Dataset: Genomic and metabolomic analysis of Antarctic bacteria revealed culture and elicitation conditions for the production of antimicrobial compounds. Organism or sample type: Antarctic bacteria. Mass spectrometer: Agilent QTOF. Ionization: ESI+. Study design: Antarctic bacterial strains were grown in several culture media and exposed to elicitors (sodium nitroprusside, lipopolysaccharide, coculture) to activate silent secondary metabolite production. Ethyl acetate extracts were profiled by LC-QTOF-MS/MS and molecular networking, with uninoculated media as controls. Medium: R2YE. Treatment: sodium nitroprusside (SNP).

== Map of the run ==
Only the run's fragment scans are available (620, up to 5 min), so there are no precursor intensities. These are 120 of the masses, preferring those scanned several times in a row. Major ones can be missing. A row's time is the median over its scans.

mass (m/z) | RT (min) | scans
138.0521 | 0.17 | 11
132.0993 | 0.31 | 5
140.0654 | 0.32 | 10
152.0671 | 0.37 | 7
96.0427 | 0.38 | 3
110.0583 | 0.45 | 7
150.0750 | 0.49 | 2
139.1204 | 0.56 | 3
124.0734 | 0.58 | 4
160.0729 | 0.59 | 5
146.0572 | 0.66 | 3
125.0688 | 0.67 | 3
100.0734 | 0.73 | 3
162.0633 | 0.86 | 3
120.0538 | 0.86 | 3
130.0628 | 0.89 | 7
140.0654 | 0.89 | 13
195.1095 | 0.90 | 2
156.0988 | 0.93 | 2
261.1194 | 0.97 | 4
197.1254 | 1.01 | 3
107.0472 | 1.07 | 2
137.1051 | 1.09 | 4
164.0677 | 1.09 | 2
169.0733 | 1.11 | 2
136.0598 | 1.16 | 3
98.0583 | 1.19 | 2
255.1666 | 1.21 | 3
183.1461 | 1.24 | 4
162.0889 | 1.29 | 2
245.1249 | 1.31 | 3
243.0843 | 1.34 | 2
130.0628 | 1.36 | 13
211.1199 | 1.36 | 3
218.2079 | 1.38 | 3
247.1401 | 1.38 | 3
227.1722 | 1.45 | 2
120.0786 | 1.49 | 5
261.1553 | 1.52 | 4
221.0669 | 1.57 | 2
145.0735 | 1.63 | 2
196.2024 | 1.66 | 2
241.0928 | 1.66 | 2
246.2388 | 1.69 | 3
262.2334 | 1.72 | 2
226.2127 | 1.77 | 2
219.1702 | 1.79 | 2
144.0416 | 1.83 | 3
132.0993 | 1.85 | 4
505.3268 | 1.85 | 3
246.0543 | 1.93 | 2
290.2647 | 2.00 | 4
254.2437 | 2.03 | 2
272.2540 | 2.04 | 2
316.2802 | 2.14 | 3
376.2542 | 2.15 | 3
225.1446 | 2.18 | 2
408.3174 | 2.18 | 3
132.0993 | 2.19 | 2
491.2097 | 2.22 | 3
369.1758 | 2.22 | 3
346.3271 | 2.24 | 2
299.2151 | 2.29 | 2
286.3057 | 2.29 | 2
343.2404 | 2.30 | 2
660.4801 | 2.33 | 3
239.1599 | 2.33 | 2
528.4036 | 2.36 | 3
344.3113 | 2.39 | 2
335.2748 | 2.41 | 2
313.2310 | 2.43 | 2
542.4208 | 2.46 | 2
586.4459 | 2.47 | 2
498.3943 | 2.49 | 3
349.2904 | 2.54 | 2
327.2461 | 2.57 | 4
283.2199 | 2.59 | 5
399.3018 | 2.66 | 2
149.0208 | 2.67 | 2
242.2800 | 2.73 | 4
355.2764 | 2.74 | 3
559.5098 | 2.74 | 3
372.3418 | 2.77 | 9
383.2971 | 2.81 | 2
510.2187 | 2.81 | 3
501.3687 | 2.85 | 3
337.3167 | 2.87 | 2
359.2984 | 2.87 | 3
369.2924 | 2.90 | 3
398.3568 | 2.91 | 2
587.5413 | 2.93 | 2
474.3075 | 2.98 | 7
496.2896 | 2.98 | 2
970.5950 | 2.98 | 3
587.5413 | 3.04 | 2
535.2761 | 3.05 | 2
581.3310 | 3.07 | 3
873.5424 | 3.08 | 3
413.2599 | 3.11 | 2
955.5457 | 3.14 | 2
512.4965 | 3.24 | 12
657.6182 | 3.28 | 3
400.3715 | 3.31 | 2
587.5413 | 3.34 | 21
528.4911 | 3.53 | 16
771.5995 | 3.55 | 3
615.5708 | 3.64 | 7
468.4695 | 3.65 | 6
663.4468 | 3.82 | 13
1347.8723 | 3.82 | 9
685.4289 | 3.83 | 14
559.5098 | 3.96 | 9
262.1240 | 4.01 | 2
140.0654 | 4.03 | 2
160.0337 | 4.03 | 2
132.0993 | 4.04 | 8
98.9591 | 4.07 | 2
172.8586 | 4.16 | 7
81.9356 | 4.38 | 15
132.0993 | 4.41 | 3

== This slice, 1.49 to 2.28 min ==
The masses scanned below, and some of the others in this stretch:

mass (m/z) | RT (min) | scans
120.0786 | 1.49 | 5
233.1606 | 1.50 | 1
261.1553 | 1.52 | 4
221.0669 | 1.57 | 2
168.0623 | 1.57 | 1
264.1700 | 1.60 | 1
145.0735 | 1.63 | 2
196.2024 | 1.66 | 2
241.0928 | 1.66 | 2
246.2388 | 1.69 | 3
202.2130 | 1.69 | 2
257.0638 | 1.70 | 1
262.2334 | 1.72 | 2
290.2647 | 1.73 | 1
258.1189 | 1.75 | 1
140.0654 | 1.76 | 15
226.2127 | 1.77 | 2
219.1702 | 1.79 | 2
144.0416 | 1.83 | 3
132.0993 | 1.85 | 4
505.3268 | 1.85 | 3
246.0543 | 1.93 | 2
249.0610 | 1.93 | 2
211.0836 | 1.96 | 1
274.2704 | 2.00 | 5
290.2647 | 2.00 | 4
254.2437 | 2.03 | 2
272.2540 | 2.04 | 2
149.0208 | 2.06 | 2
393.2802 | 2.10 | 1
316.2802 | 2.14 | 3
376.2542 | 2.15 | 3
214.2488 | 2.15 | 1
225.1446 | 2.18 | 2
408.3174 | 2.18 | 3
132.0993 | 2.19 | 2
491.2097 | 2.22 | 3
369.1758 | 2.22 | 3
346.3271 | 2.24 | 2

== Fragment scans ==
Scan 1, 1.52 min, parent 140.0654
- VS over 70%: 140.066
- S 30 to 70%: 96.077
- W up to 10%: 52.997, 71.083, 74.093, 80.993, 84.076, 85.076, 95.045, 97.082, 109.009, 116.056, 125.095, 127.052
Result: Neutral losses: CO2 to 96.077.

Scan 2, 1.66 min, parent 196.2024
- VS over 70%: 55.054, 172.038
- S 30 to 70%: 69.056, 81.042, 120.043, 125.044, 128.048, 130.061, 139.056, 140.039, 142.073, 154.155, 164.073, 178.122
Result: Neutral losses: C3H6 to 154.155.

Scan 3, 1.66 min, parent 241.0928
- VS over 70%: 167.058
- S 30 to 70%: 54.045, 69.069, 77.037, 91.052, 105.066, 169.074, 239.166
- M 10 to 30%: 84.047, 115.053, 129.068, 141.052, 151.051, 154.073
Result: By mass alone: 69.069 C5H9+. Formula candidates: C9H13N4O4+ 0.33.

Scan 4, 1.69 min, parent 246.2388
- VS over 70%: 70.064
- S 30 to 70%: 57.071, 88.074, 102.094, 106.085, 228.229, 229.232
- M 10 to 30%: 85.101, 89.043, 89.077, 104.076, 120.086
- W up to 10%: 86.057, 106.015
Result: Neutral losses: H2O to 228.229. By mass alone: 88.074 C4H10NO+.

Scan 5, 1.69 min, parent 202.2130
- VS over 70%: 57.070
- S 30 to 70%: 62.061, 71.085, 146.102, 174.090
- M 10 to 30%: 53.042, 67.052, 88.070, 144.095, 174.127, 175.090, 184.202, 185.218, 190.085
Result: Neutral losses: H2O to 184.202.

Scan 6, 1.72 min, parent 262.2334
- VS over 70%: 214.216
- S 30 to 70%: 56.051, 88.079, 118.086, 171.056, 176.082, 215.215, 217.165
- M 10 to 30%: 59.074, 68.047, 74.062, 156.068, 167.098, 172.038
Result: By mass alone: 56.051 C3H6N+.

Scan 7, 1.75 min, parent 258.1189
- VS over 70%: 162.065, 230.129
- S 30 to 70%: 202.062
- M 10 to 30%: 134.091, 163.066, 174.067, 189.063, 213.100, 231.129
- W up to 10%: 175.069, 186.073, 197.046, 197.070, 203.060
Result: Unassigned.

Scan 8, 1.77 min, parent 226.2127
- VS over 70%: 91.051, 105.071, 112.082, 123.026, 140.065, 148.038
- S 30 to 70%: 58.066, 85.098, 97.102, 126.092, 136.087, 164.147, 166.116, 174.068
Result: Unassigned.

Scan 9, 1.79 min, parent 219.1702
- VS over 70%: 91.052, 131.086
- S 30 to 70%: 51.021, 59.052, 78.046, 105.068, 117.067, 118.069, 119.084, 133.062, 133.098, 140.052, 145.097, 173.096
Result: No confident match or formula.

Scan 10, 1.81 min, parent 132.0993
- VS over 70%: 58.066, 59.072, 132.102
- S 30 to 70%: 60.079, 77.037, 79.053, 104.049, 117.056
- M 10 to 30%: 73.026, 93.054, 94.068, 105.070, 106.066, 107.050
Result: Neutral losses: C3H9N to 73.026. By mass alone: 60.079 C3H10N+.

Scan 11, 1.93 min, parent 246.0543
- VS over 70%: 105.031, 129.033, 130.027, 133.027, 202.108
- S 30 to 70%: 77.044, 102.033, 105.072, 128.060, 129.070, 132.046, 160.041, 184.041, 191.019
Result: No annotation.

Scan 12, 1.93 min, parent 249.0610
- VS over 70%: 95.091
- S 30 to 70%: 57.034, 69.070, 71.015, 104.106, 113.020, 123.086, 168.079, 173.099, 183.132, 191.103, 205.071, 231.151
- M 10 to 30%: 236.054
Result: Neutral losses: CO2 to 205.071. By mass alone: 69.070 C5H9+, 57.034 C3H5O+.

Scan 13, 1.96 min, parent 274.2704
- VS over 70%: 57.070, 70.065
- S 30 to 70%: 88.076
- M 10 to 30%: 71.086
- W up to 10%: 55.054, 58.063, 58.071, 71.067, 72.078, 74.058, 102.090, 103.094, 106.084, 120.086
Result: Ion formula C16H36NO2+; adduct and structure open. Estimated probability 0.99.
Candidates, with the chance of each: Lauryldiethanolamine, CCCCCCCCCCCCN(CCO)CCO as [M+H]+ 33%; 2-[2-ethyldecyl(2-hydroxyethyl)amino]ethanol, CCCCCCCCC(CC)CN(CCO)CCO as [M+H]+ 5%; Palmitic acid, CCCCCCCCCCCCCCCC(=O)O as [M+NH4]+ 4%; something else 58%
Fragment ions: 55.054 = C4H7+; 57.070 = C4H9+; 70.065 = C4H8N+; 71.086 = C5H11+; 88.076 = C4H10NO+; 102.090 = C5H12NO+

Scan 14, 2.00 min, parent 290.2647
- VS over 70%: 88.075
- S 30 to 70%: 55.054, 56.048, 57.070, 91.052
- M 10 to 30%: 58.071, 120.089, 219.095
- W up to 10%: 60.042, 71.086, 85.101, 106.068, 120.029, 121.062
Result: Ion formula C16H36NO3+; adduct and structure open. Estimated probability 0.96.
Fragment ions: 55.054 = C4H7+; 56.048 = C3H6N+; 57.070 = C4H9+; 71.086 = C5H11+; 85.101 = C6H13+; 88.075 = C4H10NO+

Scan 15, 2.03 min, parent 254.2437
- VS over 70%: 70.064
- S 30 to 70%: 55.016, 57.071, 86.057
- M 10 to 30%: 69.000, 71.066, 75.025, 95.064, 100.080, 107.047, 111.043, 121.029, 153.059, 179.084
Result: By mass alone: 55.016 C3H3O+.

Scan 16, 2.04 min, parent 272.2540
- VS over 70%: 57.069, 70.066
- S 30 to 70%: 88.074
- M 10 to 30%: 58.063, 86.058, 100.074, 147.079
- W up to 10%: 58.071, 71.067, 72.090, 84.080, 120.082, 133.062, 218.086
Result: By mass alone: 88.074 C4H10NO+, 86.058 C4H8NO+, 70.066 C4H8N+, 57.069 C4H9+.

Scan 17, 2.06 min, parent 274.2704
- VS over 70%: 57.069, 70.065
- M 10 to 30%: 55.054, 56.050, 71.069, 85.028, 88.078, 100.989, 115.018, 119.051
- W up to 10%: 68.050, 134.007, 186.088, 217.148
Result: Tentatively Lauryldiethanolamine, CCCCCCCCCCCCN(CCO)CCO or a related isomer (C16H35NO2, [M+H]+). Estimated probability 0.58.
Fragment ions: 55.054 = C4H7+; 56.050 = C3H6N+; 57.069 = C4H9+; 68.050 = C4H6N+; 70.065 = C4H8N+

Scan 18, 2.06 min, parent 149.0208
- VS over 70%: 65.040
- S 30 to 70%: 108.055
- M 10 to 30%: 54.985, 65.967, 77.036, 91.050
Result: Tentative composition C6H6NaO3+. Another ion of the same compound would help confirm this. Estimated probability 0.69.
Fragment ions: 65.040 = C5H5+ loss of CHNaO3

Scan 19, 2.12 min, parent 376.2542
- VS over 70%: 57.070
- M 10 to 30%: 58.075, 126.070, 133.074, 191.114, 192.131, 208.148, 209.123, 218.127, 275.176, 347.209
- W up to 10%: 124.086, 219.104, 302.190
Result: [M+H]+ of C21H33N3O3; best candidate, uncertain: CC(C)(C)C(=O)Nc1cc(NC(=O)C(C)(C)C)cc(NC(=O)C(C)(C)C)c1. This scan alone may not settle the call. Estimated probability 0.60.
Candidates for C21H33N3O3 [M+H]+, with the chance of each: CC(C)(C)C(=O)Nc1cc(NC(=O)C(C)(C)C)cc(NC(=O)C(C)(C)C)c1 60%; something else 40%
Fragment ions: 57.070 = C4H9+; 124.086 = C6H10N3+; 133.074 = C8H9N2+; 218.127 = C12H16N3O+; 275.176 = C16H23N2O2+

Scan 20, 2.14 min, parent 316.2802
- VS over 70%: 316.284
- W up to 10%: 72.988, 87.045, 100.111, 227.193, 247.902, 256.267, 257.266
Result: Ion formula C18H38NO3+; adduct and structure open. This scan alone may not settle the call.

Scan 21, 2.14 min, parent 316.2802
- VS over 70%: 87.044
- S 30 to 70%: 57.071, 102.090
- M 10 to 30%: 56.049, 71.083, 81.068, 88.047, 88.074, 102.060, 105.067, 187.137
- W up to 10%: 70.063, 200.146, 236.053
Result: Ion formula C18H38NO3+; adduct and structure open. This scan alone may not settle the call. Estimated probability 0.93.
Fragment ions: 56.049 = C3H6N+; 81.068 = C6H9+; 87.044 = C4H7O2+; 88.074 = C4H10NO+; 102.090 = C5H12NO+

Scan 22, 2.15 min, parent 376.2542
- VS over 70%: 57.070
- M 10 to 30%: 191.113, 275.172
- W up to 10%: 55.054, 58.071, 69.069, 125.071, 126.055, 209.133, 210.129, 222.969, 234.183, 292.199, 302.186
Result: [M+H]+ of C21H33N3O3; best candidate, uncertain: CC(C)(C)C(=O)Nc1cc(NC(=O)C(C)(C)C)cc(NC(=O)C(C)(C)C)c1. This scan alone may not settle the call. Estimated probability 0.58.
Candidates for C21H33N3O3 [M+H]+, with the chance of each: CC(C)(C)C(=O)Nc1cc(NC(=O)C(C)(C)C)cc(NC(=O)C(C)(C)C)c1 58%; something else 42%
Fragment ions: 55.054 = C4H7+; 57.070 = C4H9+; 69.069 = C5H9+; 125.071 = C6H9N2O+; 126.055 = C6H8NO2+; 275.172 = C16H23N2O2+; 292.199 = C16H26N3O2+ loss of C5H8O; 302.186 = C17H24N3O2+ loss of C4H10O

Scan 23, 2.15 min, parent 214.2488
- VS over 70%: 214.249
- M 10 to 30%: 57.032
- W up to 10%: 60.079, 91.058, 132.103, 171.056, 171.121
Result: Unassigned.

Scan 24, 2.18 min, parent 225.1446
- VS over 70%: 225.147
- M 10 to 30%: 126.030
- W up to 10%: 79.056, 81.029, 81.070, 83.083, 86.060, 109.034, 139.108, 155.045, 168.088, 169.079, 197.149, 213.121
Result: Neutral losses: CO to 197.149.

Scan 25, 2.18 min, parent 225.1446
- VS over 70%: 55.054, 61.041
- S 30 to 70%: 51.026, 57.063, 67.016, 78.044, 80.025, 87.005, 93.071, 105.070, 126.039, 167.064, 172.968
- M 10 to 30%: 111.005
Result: By mass alone: 93.071 C7H9+, 55.054 C4H7+.

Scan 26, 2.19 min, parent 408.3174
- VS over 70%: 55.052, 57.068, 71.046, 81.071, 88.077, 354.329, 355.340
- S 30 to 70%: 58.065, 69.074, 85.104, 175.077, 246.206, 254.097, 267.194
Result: By mass alone: 88.077 C4H10NO+, 81.071 C6H9+, 58.065 C3H8N+, 57.068 C4H9+.

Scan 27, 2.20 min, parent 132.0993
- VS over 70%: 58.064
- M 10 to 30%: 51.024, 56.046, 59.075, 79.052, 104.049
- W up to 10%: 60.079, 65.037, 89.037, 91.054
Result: By mass alone: 60.079 C3H10N+, 58.064 C3H8N+.

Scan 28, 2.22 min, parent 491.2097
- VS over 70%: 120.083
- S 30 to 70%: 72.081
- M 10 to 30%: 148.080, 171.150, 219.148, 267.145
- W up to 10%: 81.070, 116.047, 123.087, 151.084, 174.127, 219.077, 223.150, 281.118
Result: By mass alone: 171.150 C9H19N2O+, 81.070 C6H9+, 72.081 C4H10N+.

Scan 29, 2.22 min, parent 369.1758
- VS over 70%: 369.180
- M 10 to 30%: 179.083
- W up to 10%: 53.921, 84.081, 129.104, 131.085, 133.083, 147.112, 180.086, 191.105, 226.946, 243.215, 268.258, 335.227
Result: Ion formula C21H25N2O4+; adduct and structure open. This scan alone may not settle the call. Estimated probability 0.98.
Fragment ions: 84.081 = C5H10N+; 131.085 = C10H11+; 147.112 = C6H15N2O2+; 179.083 = C9H11N2O2+; 191.105 = C12H15O2+; 369.180 = precursor

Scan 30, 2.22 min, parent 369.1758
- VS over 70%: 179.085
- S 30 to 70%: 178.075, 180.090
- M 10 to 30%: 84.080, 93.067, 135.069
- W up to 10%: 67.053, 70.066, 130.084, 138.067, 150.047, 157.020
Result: C21H25N2O4+; most likely C21H24N2O4 as [M+H]+. No structure assigned. Estimated probability 0.70.
Fragment ions: 67.053 = C5H7+; 70.066 = C4H8N+; 84.080 = C5H10N+; 93.067 = C2H9N2O2+; 130.084 = C6H12NO2+; 179.085 = C14H11+

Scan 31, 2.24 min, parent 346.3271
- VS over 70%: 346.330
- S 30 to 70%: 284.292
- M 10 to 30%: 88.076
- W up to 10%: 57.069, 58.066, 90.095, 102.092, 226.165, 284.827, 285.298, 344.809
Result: Tentatively 2-[2-(2-hydroxyethoxy)ethyl-tetradecylamino]ethanol, CCCCCCCCCCCCCCN(CCO)CCOCCO or a related isomer (C20H43NO3, [M+H]+). Estimated probability 0.60.
Fragment ions: 57.069 = C4H9+; 58.066 = C3H8N+; 88.076 = C4H10NO+; 102.092 = C5H12NO+; 284.292 = C18H38NO+ loss of C2H6O2; 346.330 = precursor

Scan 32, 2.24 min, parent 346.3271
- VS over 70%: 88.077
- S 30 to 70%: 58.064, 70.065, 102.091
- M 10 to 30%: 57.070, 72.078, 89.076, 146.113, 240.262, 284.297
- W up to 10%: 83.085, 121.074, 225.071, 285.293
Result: Ion formula C20H44NO3+; adduct and structure open. Estimated probability 1.00.
Candidates for C20H43NO3 [M+H]+, with the chance of each: 2-[2-(2-hydroxyethoxy)ethyl-tetradecylamino]ethanol, CCCCCCCCCCCCCCN(CCO)CCOCCO 53%; something else 47%
Fragment ions: 57.070 = C4H9+; 58.064 = C3H8N+; 70.065 = C4H8N+; 83.085 = C6H11+; 88.077 = C4H10NO+; 102.091 = C5H12NO+; 284.297 = C18H38NO+ loss of C2H6O2

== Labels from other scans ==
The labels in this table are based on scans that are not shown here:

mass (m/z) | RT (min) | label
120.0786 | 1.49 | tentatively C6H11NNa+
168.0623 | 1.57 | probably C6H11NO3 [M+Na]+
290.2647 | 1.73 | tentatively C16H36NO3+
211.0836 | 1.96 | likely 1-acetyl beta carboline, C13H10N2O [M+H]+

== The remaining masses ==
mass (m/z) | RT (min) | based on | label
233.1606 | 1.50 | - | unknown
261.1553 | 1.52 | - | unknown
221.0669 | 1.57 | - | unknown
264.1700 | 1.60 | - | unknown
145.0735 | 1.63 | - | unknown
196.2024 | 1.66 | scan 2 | unknown
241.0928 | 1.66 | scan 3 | unknown
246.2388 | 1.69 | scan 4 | unknown
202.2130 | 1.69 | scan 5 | unknown
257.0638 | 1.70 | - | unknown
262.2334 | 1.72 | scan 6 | unknown
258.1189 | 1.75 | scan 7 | unknown
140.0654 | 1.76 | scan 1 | unknown
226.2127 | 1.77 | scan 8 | unknown
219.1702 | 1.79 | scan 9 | unknown
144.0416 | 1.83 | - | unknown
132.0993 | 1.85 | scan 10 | unknown
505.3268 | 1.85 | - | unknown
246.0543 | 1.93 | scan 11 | unknown
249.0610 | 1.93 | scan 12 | unknown
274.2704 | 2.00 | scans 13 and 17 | tentatively Lauryldiethanolamine or an isomer, C16H35NO2 [M+H]+, usually a lab contaminant
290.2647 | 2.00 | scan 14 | C16H36NO3+
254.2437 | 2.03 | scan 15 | unknown
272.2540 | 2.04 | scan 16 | unknown
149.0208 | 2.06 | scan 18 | tentatively C6H6NaO3+
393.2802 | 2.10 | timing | probably [M+NH4]+ of the molecule that gives 376.2542 (C21H33N3O3), usually a lab contaminant
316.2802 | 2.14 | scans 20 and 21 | probably C18H38NO3+
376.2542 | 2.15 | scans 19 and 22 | tentatively CC(C)(C)C(=O)Nc1cc(NC(=O)C(C)(C)C)cc(NC(=O)C(C)(C)C)c1, C21H33N3O3 [M+H]+, usually a lab contaminant
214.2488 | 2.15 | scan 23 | unknown
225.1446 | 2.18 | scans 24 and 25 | unknown
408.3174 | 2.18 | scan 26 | unknown
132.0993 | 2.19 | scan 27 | unknown
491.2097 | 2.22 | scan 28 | unknown
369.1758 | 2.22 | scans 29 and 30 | probably C21H24N2O4 [M+H]+
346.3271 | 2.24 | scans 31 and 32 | tentatively 2-[2-(2-hydroxyethoxy)ethyl-tetradecylamino]ethanol or an isomer, C20H43NO3 [M+H]+, usually a lab contaminant

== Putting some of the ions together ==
- At 2.15 min, 2 masses probably come from one molecule, tentatively CC(C)(C)C(=O)Nc1cc(NC(=O)C(C)(C)C)cc(NC(=O)C(C)(C)C)c1 (C21H33N3O3), usually a lab contaminant: 376.2542 [M+H]+ and 393.2802 [M+NH4]+.